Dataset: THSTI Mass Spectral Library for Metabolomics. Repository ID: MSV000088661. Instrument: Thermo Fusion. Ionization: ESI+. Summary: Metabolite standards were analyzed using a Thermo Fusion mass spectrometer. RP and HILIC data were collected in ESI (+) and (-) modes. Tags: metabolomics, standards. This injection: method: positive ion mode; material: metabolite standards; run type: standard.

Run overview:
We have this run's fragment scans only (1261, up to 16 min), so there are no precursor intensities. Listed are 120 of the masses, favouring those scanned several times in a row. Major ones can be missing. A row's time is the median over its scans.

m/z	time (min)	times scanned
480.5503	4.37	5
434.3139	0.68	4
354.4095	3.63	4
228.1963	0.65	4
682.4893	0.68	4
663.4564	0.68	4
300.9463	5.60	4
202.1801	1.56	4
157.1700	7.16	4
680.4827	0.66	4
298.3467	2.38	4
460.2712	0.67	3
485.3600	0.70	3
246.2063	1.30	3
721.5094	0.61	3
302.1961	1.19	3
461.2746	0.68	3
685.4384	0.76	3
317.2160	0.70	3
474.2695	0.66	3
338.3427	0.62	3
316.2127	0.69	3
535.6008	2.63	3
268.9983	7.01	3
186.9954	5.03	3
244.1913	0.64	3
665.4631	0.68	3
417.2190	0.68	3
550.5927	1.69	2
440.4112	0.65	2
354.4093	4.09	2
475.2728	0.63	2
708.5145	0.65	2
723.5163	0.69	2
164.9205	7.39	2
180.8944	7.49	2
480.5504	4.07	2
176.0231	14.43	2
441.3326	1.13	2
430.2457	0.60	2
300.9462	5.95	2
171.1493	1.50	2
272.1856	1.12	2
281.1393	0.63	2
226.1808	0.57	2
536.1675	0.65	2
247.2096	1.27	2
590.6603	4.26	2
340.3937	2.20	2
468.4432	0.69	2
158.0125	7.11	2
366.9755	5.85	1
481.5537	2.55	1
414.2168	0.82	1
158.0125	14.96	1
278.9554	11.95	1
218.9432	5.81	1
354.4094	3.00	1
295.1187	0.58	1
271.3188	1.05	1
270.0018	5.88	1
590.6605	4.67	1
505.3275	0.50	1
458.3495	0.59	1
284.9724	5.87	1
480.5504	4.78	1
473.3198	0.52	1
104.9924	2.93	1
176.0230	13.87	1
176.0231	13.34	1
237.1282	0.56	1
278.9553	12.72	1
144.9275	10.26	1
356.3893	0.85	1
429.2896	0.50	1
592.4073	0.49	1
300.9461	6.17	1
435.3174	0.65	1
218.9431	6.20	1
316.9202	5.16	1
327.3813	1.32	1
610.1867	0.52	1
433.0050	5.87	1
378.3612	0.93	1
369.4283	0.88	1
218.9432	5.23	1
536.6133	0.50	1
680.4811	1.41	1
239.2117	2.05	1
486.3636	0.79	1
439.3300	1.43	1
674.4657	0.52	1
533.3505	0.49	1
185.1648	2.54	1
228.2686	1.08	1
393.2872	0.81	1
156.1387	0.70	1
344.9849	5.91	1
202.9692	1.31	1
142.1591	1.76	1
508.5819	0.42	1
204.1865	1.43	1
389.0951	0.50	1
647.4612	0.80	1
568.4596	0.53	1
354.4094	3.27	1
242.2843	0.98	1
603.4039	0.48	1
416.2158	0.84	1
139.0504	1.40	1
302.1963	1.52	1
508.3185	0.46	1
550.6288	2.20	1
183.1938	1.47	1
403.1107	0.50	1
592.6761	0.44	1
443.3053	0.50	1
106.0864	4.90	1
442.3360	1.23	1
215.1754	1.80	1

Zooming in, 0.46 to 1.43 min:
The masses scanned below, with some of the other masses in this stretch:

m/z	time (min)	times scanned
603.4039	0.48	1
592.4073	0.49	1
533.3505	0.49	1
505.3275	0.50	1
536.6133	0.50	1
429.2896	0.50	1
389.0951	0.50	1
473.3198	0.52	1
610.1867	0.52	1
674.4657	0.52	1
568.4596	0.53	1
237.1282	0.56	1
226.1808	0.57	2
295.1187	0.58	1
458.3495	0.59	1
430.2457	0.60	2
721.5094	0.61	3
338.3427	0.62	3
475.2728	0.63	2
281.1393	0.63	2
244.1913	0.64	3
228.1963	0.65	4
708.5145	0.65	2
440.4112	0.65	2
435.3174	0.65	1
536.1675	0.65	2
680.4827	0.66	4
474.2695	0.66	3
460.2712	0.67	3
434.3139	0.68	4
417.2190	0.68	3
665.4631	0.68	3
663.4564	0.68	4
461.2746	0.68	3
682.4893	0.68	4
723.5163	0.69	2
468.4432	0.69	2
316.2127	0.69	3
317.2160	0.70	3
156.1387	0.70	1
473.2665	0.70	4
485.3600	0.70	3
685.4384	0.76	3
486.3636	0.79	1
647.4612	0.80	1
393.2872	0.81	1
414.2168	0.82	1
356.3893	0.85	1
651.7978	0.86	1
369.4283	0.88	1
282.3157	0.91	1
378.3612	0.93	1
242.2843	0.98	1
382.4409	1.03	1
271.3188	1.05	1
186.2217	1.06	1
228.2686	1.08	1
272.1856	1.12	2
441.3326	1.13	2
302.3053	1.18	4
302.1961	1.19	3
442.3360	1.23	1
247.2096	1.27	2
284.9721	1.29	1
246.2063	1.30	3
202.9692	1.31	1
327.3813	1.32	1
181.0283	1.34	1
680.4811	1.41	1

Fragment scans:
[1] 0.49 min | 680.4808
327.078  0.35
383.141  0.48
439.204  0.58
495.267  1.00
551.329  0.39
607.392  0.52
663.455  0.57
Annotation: [M+NH4]+ of C42H63O4P, probably Tris(2,4-di-tert-butylphenyl)phosphate, CC(C)(C)c1ccc(OP(=O)(Oc2ccc(C(C)(C)C)cc2C(C)(C)C)Oc2ccc(C(C)(C)C)cc2C(C)(C)C)c(C(C)(C)C)c1.
Ranked candidates for C42H63O4P [M+NH4]+: Tris(2,4-di-tert-butylphenyl)phosphate, CC(C)(C)c1ccc(OP(=O)(Oc2ccc(C(C)(C)C)cc2C(C)(C)C)Oc2ccc(C(C)(C)C)cc2C(C)(C)C)c(C(C)(C)C)c1 (0.84); none of these (0.16)
Peak assignments: m/z 327.078 C18H16O4P+; m/z 383.141 C22H24O4P+; m/z 439.204 C26H32O4P+; m/z 495.267 C30H40O4P+ (C12H27N lost); m/z 551.329 C34H48O4P+ (C8H19N lost); m/z 607.392 C38H56O4P+ (C4H11N lost); m/z 663.455 C42H64O4P+ (NH3 lost)

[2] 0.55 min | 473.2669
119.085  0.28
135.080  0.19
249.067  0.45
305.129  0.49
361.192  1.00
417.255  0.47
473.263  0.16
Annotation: By mass alone: 135.080 C9H11O+, 119.085 C9H11+. Formula: undetermined. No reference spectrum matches.

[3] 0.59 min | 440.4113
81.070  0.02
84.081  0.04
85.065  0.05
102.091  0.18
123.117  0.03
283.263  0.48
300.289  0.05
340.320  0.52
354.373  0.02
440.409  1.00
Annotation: C27H54NO3+; most likely C27H53NO3 as [M+H]+. No structure assigned.
Ranked candidates for C27H53NO3 [M+H]+: CCCCCCCCCCCCCCCC(=O)OCCN1C(C)(C)CC(O)CC1(C)C (in silico) (0.20); none of these (0.80)
Peak assignments: m/z 81.070 C6H9+; m/z 84.081 C5H10N+; m/z 85.065 C5H9O+; m/z 102.091 C5H12NO+; m/z 123.117 C9H15+; m/z 283.263 C18H35O2+ (C9H19NO lost); m/z 300.289 C18H38NO2+ (C9H16O lost); m/z 340.320 C21H42NO2+ (C6H12O lost); m/z 354.373 C23H48NO+ (C4H6O2 lost); m/z 440.409 C27H54NO3+ precursor

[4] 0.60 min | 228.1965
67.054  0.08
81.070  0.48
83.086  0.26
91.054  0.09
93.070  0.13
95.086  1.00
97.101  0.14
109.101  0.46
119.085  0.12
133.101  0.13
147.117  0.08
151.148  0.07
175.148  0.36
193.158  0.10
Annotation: Ion formula C13H26NO2+; adduct and structure open. Likely class: Fatty Acyls.
Peak assignments: m/z 67.054 C5H7+ (C8H19NO2 lost); m/z 81.070 C6H9+ (C7H17NO2 lost); m/z 83.086 C6H11+ (C7H15NO2 lost); m/z 91.054 C7H7+; m/z 93.070 C7H9+; m/z 95.086 C7H11+ (C6H15NO2 lost); m/z 97.101 C7H13+ (C6H13NO2 lost); m/z 109.101 C8H13+ (C5H13NO2 lost); m/z 119.085 C9H11+; m/z 133.101 C10H13+; m/z 147.117 C11H15+; m/z 151.148 C11H19+ (C2H7NO2 lost); m/z 175.148 C13H19+ (2 H2O + NH3 lost); m/z 193.158 C13H21O+ (H2O + NH3 lost)

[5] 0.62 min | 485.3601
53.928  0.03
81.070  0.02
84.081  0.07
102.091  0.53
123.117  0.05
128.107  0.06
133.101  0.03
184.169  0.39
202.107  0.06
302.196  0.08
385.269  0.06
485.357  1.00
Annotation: C26H49N2O6+; most likely C26H48N2O6 as [M+H]+. No structure assigned.
Ranked candidates for C26H48N2O6 [M+H]+: CC1(C)CC(OC(=O)CCC(=O)OC2CC(C)(C)N(CCO)C(C)(C)C2)CC(C)(C)N1CCO (0.49); CCON1C(C)(C)CC(OC(=O)CCC(=O)OC2CC(C)(C)N(OCC)C(C)(C)C2)CC1(C)C (0.05); none of these (0.46)
Peak assignments: m/z 81.070 C6H9+; m/z 84.081 C5H10N+; m/z 102.091 C5H12NO+; m/z 123.117 C9H15+; m/z 128.107 C7H14NO+; m/z 133.101 C10H13+; m/z 184.169 C11H22NO+; m/z 202.107 C9H16NO4+; m/z 302.196 C15H28NO5+ (C11H21NO lost); m/z 385.269 C20H37N2O5+ (C6H12O lost); m/z 485.357 C26H49N2O6+ precursor

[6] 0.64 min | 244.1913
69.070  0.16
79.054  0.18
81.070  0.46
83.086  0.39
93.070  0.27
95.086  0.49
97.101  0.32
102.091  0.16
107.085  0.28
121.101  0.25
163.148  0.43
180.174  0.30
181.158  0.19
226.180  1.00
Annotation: C13H26NO3+; most likely C13H25NO3 as [M+H]+. No structure assigned. Likely class: Fatty Acyls.
Ranked candidates for C13H25NO3 [M+H]+: 13-amino-13-oxotridecanoic acid, NC(=O)CCCCCCCCCCCC(=O)O (in silico) (0.21); none of these (0.79)
Peak assignments: m/z 69.070 C5H9+ (C8H17NO3 lost); m/z 79.054 C6H7+; m/z 81.070 C6H9+ (C7H17NO3 lost); m/z 83.086 C6H11+ (C7H15NO3 lost); m/z 93.070 C7H9+; m/z 95.086 C7H11+ (C6H15NO3 lost); m/z 97.101 C7H13+ (C6H13NO3 lost); m/z 102.091 C5H12NO+ (C8H14O2 lost); m/z 107.085 C8H11+; m/z 121.101 C9H13+; m/z 163.148 C12H19+; m/z 180.174 C12H22N+ (CH2O2 + H2O lost); m/z 181.158 C12H21O+ (CH5NO2 lost); m/z 226.180 C13H24NO2+ (H2O lost)

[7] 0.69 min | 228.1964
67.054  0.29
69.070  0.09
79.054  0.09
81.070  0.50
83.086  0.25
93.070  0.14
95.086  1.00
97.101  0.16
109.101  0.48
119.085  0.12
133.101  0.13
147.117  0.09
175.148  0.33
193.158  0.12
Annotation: Ion formula C13H26NO2+; adduct and structure open.
Peak assignments: m/z 67.054 C5H7+ (C8H19NO2 lost); m/z 69.070 C5H9+ (C8H17NO2 lost); m/z 79.054 C6H7+; m/z 81.070 C6H9+ (C7H17NO2 lost); m/z 83.086 C6H11+ (C7H15NO2 lost); m/z 93.070 C7H9+; m/z 95.086 C7H11+ (C6H15NO2 lost); m/z 97.101 C7H13+ (C6H13NO2 lost); m/z 109.101 C8H13+ (C5H13NO2 lost); m/z 119.085 C9H11+; m/z 133.101 C10H13+; m/z 147.117 C11H15+; m/z 175.148 C13H19+ (2 H2O + NH3 lost); m/z 193.158 C13H21O+ (H2O + NH3 lost)

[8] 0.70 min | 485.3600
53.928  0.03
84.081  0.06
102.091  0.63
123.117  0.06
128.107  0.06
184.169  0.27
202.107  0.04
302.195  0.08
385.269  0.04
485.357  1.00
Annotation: C26H49N2O6+; most likely C26H48N2O6 as [M+H]+. No structure assigned. Likely class: Piperidines.
Ranked candidates for C26H48N2O6 [M+H]+: CC1(C)CC(OC(=O)CCC(=O)OC2CC(C)(C)N(CCO)C(C)(C)C2)CC(C)(C)N1CCO (0.49); CCON1C(C)(C)CC(OC(=O)CCC(=O)OC2CC(C)(C)N(OCC)C(C)(C)C2)CC1(C)C (0.05); none of these (0.46)
Peak assignments: m/z 84.081 C5H10N+; m/z 102.091 C5H12NO+; m/z 123.117 C9H15+; m/z 128.107 C7H14NO+; m/z 184.169 C11H22NO+; m/z 202.107 C9H16NO4+; m/z 302.195 C15H28NO5+ (C11H21NO lost); m/z 385.269 C20H37N2O5+ (C6H12O lost); m/z 485.357 C26H49N2O6+ precursor

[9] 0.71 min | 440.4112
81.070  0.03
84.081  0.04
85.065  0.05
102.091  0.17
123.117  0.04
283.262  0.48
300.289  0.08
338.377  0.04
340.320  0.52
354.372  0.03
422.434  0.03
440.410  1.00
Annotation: C27H54NO3+; most likely C27H53NO3 as [M+H]+. No structure assigned.
Ranked candidates for C27H53NO3 [M+H]+: CCCCCCCCCCCCCCCC(=O)OCCN1C(C)(C)CC(O)CC1(C)C (in silico) (0.20); none of these (0.80)
Peak assignments: m/z 81.070 C6H9+; m/z 84.081 C5H10N+; m/z 85.065 C5H9O+; m/z 102.091 C5H12NO+; m/z 123.117 C9H15+; m/z 283.262 C18H35O2+ (C9H19NO lost); m/z 300.289 C18H38NO2+ (C9H16O lost); m/z 340.320 C21H42NO2+ (C6H12O lost); m/z 440.410 C27H54NO3+ precursor

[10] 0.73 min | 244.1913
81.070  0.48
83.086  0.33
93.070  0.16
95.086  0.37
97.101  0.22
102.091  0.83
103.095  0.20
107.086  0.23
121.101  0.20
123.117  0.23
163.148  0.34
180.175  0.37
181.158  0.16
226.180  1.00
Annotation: C13H26NO3+; most likely C13H25NO3 as [M+H]+. No structure assigned.
Ranked candidates for C13H25NO3 [M+H]+: 13-amino-13-oxotridecanoic acid, NC(=O)CCCCCCCCCCCC(=O)O (in silico) (0.21); none of these (0.79)
Peak assignments: m/z 81.070 C6H9+ (C7H17NO3 lost); m/z 83.086 C6H11+ (C7H15NO3 lost); m/z 93.070 C7H9+; m/z 95.086 C7H11+ (C6H15NO3 lost); m/z 97.101 C7H13+ (C6H13NO3 lost); m/z 102.091 C5H12NO+ (C8H14O2 lost); m/z 107.086 C8H11+; m/z 121.101 C9H13+; m/z 123.117 C9H15+ (C4H11NO3 lost); m/z 163.148 C12H19+; m/z 180.175 C12H22N+ (CH2O2 + H2O lost); m/z 181.158 C12H21O+ (CH5NO2 lost); m/z 226.180 C13H24NO2+ (H2O lost)

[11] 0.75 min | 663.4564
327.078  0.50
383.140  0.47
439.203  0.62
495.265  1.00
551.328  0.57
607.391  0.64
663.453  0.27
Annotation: This mass peaks at the same time as that of scan 1, and together they fit one molecule, C42H63O4P, as [M+NH4]+ there and [M+H]+ here. C42H63O4P, [M+H]+: Tris(2,4-di-tert-butylphenyl)phosphate or an isomer (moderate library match). CC(C)(C)c1ccc(OP(=O)(Oc2ccc(C(C)(C)C)cc2C(C)(C)C)Oc2ccc(C(C)(C)C)cc2C(C)(C)C)c(C(C)(C)C)c1.
Peak assignments: m/z 383.140 C22H24O4P+; m/z 439.203 C26H32O4P+; m/z 495.265 C30H40O4P+ (C12H24 lost); m/z 551.328 C34H48O4P+ (C8H16 lost); m/z 607.391 C38H56O4P+ (C4H8 lost); m/z 663.453 C42H64O4P+ precursor

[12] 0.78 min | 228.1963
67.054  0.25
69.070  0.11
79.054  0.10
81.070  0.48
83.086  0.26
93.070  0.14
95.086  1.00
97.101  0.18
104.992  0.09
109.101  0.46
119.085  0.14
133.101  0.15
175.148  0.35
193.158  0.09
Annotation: Ion formula C13H26NO2+; adduct and structure open.
Peak assignments: m/z 67.054 C5H7+ (C8H19NO2 lost); m/z 69.070 C5H9+ (C8H17NO2 lost); m/z 79.054 C6H7+; m/z 81.070 C6H9+ (C7H17NO2 lost); m/z 83.086 C6H11+ (C7H15NO2 lost); m/z 93.070 C7H9+; m/z 95.086 C7H11+ (C6H15NO2 lost); m/z 97.101 C7H13+ (C6H13NO2 lost); m/z 109.101 C8H13+ (C5H13NO2 lost); m/z 119.085 C9H11+; m/z 133.101 C10H13+; m/z 175.148 C13H19+ (2 H2O + NH3 lost); m/z 193.158 C13H21O+ (H2O + NH3 lost)

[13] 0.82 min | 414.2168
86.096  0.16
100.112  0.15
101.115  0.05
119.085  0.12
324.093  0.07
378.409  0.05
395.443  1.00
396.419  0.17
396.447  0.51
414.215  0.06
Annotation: By mass alone: 119.085 C9H11+, 100.112 C6H14N+, 86.096 C5H12N+. Commonly read as 86.096 (leucine or isoleucine immonium), though other structures fit. Formula: undetermined. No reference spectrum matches.

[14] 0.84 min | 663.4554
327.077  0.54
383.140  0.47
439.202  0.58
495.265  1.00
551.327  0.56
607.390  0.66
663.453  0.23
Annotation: This mass peaks at the same time as that of scan 1, and the two masses fit one molecule, C42H63O4P, as [M+NH4]+ there and [M+H]+ here. So this ion is probably C42H64O4P+.
Peak assignments: m/z 327.077 C18H16O4P+; m/z 383.140 C22H24O4P+; m/z 439.202 C26H32O4P+; m/z 495.265 C30H40O4P+ (C12H24 lost); m/z 551.327 C34H48O4P+ (C8H16 lost); m/z 607.390 C38H56O4P+ (C4H8 lost); m/z 663.453 C42H64O4P+ precursor

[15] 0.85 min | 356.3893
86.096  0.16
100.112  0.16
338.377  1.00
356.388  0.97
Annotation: C23H50NO+; most likely C23H49NO as [M+H]+. No structure assigned.
Peak assignments: m/z 86.096 C5H12N+; m/z 100.112 C6H14N+; m/z 338.377 C23H48N+ (H2O lost); m/z 356.388 C23H50NO+ precursor

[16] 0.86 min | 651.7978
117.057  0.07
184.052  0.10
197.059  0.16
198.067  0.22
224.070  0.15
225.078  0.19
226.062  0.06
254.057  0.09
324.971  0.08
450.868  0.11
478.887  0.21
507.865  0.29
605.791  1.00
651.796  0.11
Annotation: Ion formula C24H14Br3ClNO2S+; adduct and structure open. Likely class: Carboxylic acids and derivatives.
Peak assignments: m/z 197.059 C13H9O2+; m/z 224.070 C14H10NO2+; m/z 225.078 C14H11NO2+•; m/z 605.791 C23H12Br3ClNS+ (CH2O2 lost); m/z 651.796 C24H14Br3ClNO2S+ precursor

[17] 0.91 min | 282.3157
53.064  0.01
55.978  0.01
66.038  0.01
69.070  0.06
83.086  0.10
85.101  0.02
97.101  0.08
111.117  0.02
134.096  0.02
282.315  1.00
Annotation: Ion formula C19H40N+; adduct and structure open.
Peak assignments: m/z 69.070 C5H9+; m/z 83.086 C6H11+ (C13H29N lost); m/z 85.101 C6H13+ (C13H27N lost); m/z 97.101 C7H13+ (C12H27N lost); m/z 111.117 C8H15+ (C11H25N lost); m/z 282.315 C19H40N+ precursor

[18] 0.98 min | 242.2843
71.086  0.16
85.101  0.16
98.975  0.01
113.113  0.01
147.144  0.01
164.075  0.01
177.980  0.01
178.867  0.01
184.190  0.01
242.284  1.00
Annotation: Ion formula C16H36N+; adduct and structure open.
Peak assignments: m/z 71.086 C5H11+ (C11H25N lost); m/z 85.101 C6H13+ (C10H23N lost); m/z 242.284 C16H36N+ precursor

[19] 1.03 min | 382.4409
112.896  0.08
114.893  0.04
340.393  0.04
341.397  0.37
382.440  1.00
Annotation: Best ion formula, uncertain: C26H56N+.

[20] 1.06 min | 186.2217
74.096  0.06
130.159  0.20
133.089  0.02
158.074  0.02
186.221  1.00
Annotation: Ion formula C12H28N+; adduct and structure open.
Peak assignments: m/z 74.096 C4H12N+ (C8H16 lost); m/z 130.159 C8H20N+ (C4H8 lost); m/z 186.221 C12H28N+ precursor

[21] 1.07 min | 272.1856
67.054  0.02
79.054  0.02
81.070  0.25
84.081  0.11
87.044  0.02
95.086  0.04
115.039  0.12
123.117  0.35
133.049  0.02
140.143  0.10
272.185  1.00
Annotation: Ion formula C14H26NO4+; adduct and structure open.
Peak assignments: m/z 67.054 C5H7+; m/z 79.054 C6H7+ (C8H19NO4 lost); m/z 81.070 C6H9+ (C8H17NO4 lost); m/z 84.081 C5H10N+ (C9H16O4 lost); m/z 87.044 C4H7O2+ (C10H19NO2 lost); m/z 95.086 C7H11+ (C7H15NO4 lost); m/z 115.039 C5H7O3+ (C9H19NO lost); m/z 123.117 C9H15+ (C5H11NO4 lost); m/z 133.049 C5H9O4+ (C9H17N lost); m/z 140.143 C9H18N+ (C5H8O4 lost); m/z 272.185 C14H26NO4+ precursor

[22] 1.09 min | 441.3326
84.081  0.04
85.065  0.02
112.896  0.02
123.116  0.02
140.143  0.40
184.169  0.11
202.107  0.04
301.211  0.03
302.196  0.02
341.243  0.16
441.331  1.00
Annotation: C24H45N2O5+; most likely C24H44N2O5 as [M+H]+. No structure assigned.
Peak assignments: m/z 84.081 C5H10N+; m/z 85.065 C5H9O+; m/z 123.116 C9H15+; m/z 140.143 C9H18N+; m/z 184.169 C11H22NO+; m/z 202.107 C9H16NO4+; m/z 302.196 C15H28NO5+ (C9H17N lost); m/z 341.243 C18H33N2O4+ (C6H12O lost); m/z 441.331 C24H45N2O5+ precursor

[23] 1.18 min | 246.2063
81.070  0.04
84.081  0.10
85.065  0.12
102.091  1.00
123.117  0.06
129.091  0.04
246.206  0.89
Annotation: Ion formula C13H28NO3+; adduct and structure open.
Peak assignments: m/z 81.070 C6H9+; m/z 84.081 C5H10N+ (C8H18O3 lost); m/z 85.065 C5H9O+ (C8H19NO2 lost); m/z 102.091 C5H12NO+ (C8H16O2 lost); m/z 123.117 C9H15+; m/z 129.091 C7H13O2+ (C6H15NO lost); m/z 246.206 C13H28NO3+ precursor

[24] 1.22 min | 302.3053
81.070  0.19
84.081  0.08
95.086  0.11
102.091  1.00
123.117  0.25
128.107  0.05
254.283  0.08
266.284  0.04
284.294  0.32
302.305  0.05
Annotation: Ion formula C18H40NO2+; adduct and structure open.
Peak assignments: m/z 81.070 C6H9+; m/z 95.086 C7H11+; m/z 123.117 C9H15+; m/z 254.283 C17H36N+ (CH4O2 lost); m/z 266.284 C18H36N+ (2 H2O lost); m/z 284.294 C18H38NO+ (H2O lost); m/z 302.305 C18H40NO2+ precursor

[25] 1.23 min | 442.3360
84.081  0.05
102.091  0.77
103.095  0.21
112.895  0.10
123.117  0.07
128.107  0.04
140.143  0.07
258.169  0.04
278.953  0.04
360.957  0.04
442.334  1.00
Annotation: Best ion formula, uncertain: C24H45N2O5+. The selected precursor is its M+1 isotope peak.

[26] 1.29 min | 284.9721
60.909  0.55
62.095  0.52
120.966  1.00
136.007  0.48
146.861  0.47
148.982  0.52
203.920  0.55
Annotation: Likely inorganic or metal-containing ion.

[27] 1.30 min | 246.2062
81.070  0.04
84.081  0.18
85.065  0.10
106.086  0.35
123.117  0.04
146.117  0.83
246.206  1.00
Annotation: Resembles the [M+H]+ spectrum of 4-Hydroxy-1-(2-hydroxyethyl)-2,2,6,6-tetramethylpiperidine (CC1(C)CC(O)CC(C)(C)N1CCO, m/z 202.1802); the precursor differs by +C2H4O. So [M+H]+ of C13H27NO3. The scaffold is a hypothesis.
Peak assignments: m/z 81.070 C6H9+; m/z 84.081 C5H10N+ (C8H18O3 lost); m/z 85.065 C5H9O+ (C8H19NO2 lost); m/z 106.086 C4H12NO2+ (C9H16O lost); m/z 123.117 C9H15+; m/z 146.117 C7H16NO2+ (C6H12O lost); m/z 246.206 C13H28NO3+ precursor

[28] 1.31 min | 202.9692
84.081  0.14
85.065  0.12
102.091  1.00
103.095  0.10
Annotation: Formula: undetermined. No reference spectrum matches.

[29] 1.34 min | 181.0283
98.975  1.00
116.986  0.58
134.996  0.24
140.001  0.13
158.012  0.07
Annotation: Likely calcium adduct ion: CaC6H9N2O2+.

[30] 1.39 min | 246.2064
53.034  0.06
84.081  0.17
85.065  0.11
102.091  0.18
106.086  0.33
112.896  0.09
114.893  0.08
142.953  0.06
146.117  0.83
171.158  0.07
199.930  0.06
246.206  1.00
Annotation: C13H28NO3+; most likely C13H27NO3 as [M+H]+. No structure assigned.
Ranked candidates for C13H27NO3 [M+H]+: CC1(C)CC(O)CC(C)(C)N1CCOCCO (in silico) (0.17); CC(C)(O)CON1C(C)(C)CC(O)CC1(C)C (0.09); none of these (0.74)
Peak assignments: m/z 84.081 C5H10N+ (C8H18O3 lost); m/z 85.065 C5H9O+ (C8H19NO2 lost); m/z 102.091 C5H12NO+ (C8H16O2 lost); m/z 106.086 C4H12NO2+ (C9H16O lost); m/z 146.117 C7H16NO2+ (C6H12O lost); m/z 246.206 C13H28NO3+ precursor

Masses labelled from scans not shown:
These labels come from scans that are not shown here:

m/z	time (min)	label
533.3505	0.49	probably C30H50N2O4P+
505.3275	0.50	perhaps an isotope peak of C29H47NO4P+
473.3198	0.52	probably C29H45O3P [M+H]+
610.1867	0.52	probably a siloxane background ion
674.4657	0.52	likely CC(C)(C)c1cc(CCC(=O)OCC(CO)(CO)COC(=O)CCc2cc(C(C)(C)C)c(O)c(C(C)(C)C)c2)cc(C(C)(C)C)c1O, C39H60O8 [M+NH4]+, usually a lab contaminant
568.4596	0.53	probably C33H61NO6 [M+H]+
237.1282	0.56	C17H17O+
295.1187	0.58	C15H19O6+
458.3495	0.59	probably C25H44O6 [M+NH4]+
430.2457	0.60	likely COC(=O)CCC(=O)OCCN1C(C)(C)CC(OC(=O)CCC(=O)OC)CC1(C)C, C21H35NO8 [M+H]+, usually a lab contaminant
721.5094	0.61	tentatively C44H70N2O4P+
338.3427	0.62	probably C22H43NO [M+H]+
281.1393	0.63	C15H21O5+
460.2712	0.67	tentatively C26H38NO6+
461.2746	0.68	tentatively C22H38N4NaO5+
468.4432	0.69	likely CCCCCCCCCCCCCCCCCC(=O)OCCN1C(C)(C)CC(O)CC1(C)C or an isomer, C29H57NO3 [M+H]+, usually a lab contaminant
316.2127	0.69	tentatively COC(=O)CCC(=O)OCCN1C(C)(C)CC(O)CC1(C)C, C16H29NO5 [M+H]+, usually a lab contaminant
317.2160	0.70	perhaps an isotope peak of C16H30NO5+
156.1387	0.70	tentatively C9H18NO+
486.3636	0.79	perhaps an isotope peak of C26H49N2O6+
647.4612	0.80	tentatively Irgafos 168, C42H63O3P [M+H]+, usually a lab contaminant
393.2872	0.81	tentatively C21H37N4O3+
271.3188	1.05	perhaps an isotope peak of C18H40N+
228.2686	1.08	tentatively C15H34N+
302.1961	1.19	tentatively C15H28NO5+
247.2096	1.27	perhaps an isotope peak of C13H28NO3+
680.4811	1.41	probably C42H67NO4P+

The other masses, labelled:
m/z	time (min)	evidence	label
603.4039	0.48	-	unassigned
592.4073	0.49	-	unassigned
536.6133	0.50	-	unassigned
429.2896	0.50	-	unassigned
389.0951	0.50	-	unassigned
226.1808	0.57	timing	probably [M+H-H2O]+ of the molecule that gives 244.1913 (C13H25NO3)
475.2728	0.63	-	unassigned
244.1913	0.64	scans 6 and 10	probably C13H25NO3 [M+H]+
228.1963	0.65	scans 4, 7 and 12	C13H26NO2+
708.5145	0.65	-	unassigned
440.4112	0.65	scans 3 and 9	probably C27H53NO3 [M+H]+
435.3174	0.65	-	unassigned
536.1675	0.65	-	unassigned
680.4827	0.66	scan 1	likely Tris(2,4-di-tert-butylphenyl)phosphate, C42H63O4P [M+NH4]+, usually a lab contaminant
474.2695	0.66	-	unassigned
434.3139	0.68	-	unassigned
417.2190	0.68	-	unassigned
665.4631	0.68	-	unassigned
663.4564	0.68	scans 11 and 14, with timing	probably [M+H]+ of the molecule that gives 680.4827 (likely Tris(2,4-di-tert-butylphenyl)phosphate), usually a lab contaminant
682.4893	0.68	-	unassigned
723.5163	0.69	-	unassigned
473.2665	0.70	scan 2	unassigned
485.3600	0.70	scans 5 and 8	probably C26H48N2O6 [M+H]+
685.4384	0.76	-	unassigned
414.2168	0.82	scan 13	unassigned
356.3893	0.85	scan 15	probably C23H49NO [M+H]+
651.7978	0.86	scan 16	C24H14Br3ClNO2S+
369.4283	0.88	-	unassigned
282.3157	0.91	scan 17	C19H40N+
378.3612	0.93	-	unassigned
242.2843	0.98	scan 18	C16H36N+
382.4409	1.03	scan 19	tentatively C26H56N+
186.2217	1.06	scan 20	C12H28N+
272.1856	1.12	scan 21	C14H26NO4+
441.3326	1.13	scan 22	probably C24H44N2O5 [M+H]+
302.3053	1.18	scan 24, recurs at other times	C18H40NO2+ (perhaps background, or a peak's tail)
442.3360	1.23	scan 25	perhaps an isotope peak of C24H45N2O5+
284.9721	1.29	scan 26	probably an inorganic or metal-containing ion
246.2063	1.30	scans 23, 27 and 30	probably C13H27NO3 [M+H]+
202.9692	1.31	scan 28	unassigned
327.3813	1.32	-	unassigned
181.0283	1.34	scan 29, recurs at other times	probably a calcium adduct ion (perhaps background, or a peak's tail)

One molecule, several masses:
- At 0.64 min, 2 masses probably come from one molecule, C13H25NO3: 244.1913 [M+H]+ and 226.1808 [M+H-H2O]+.
- At 0.66 min, 2 masses probably come from one molecule, likely Tris(2,4-di-tert-butylphenyl)phosphate (C42H63O4P), usually a lab contaminant: 680.4827 [M+NH4]+ and 663.4564 [M+H]+.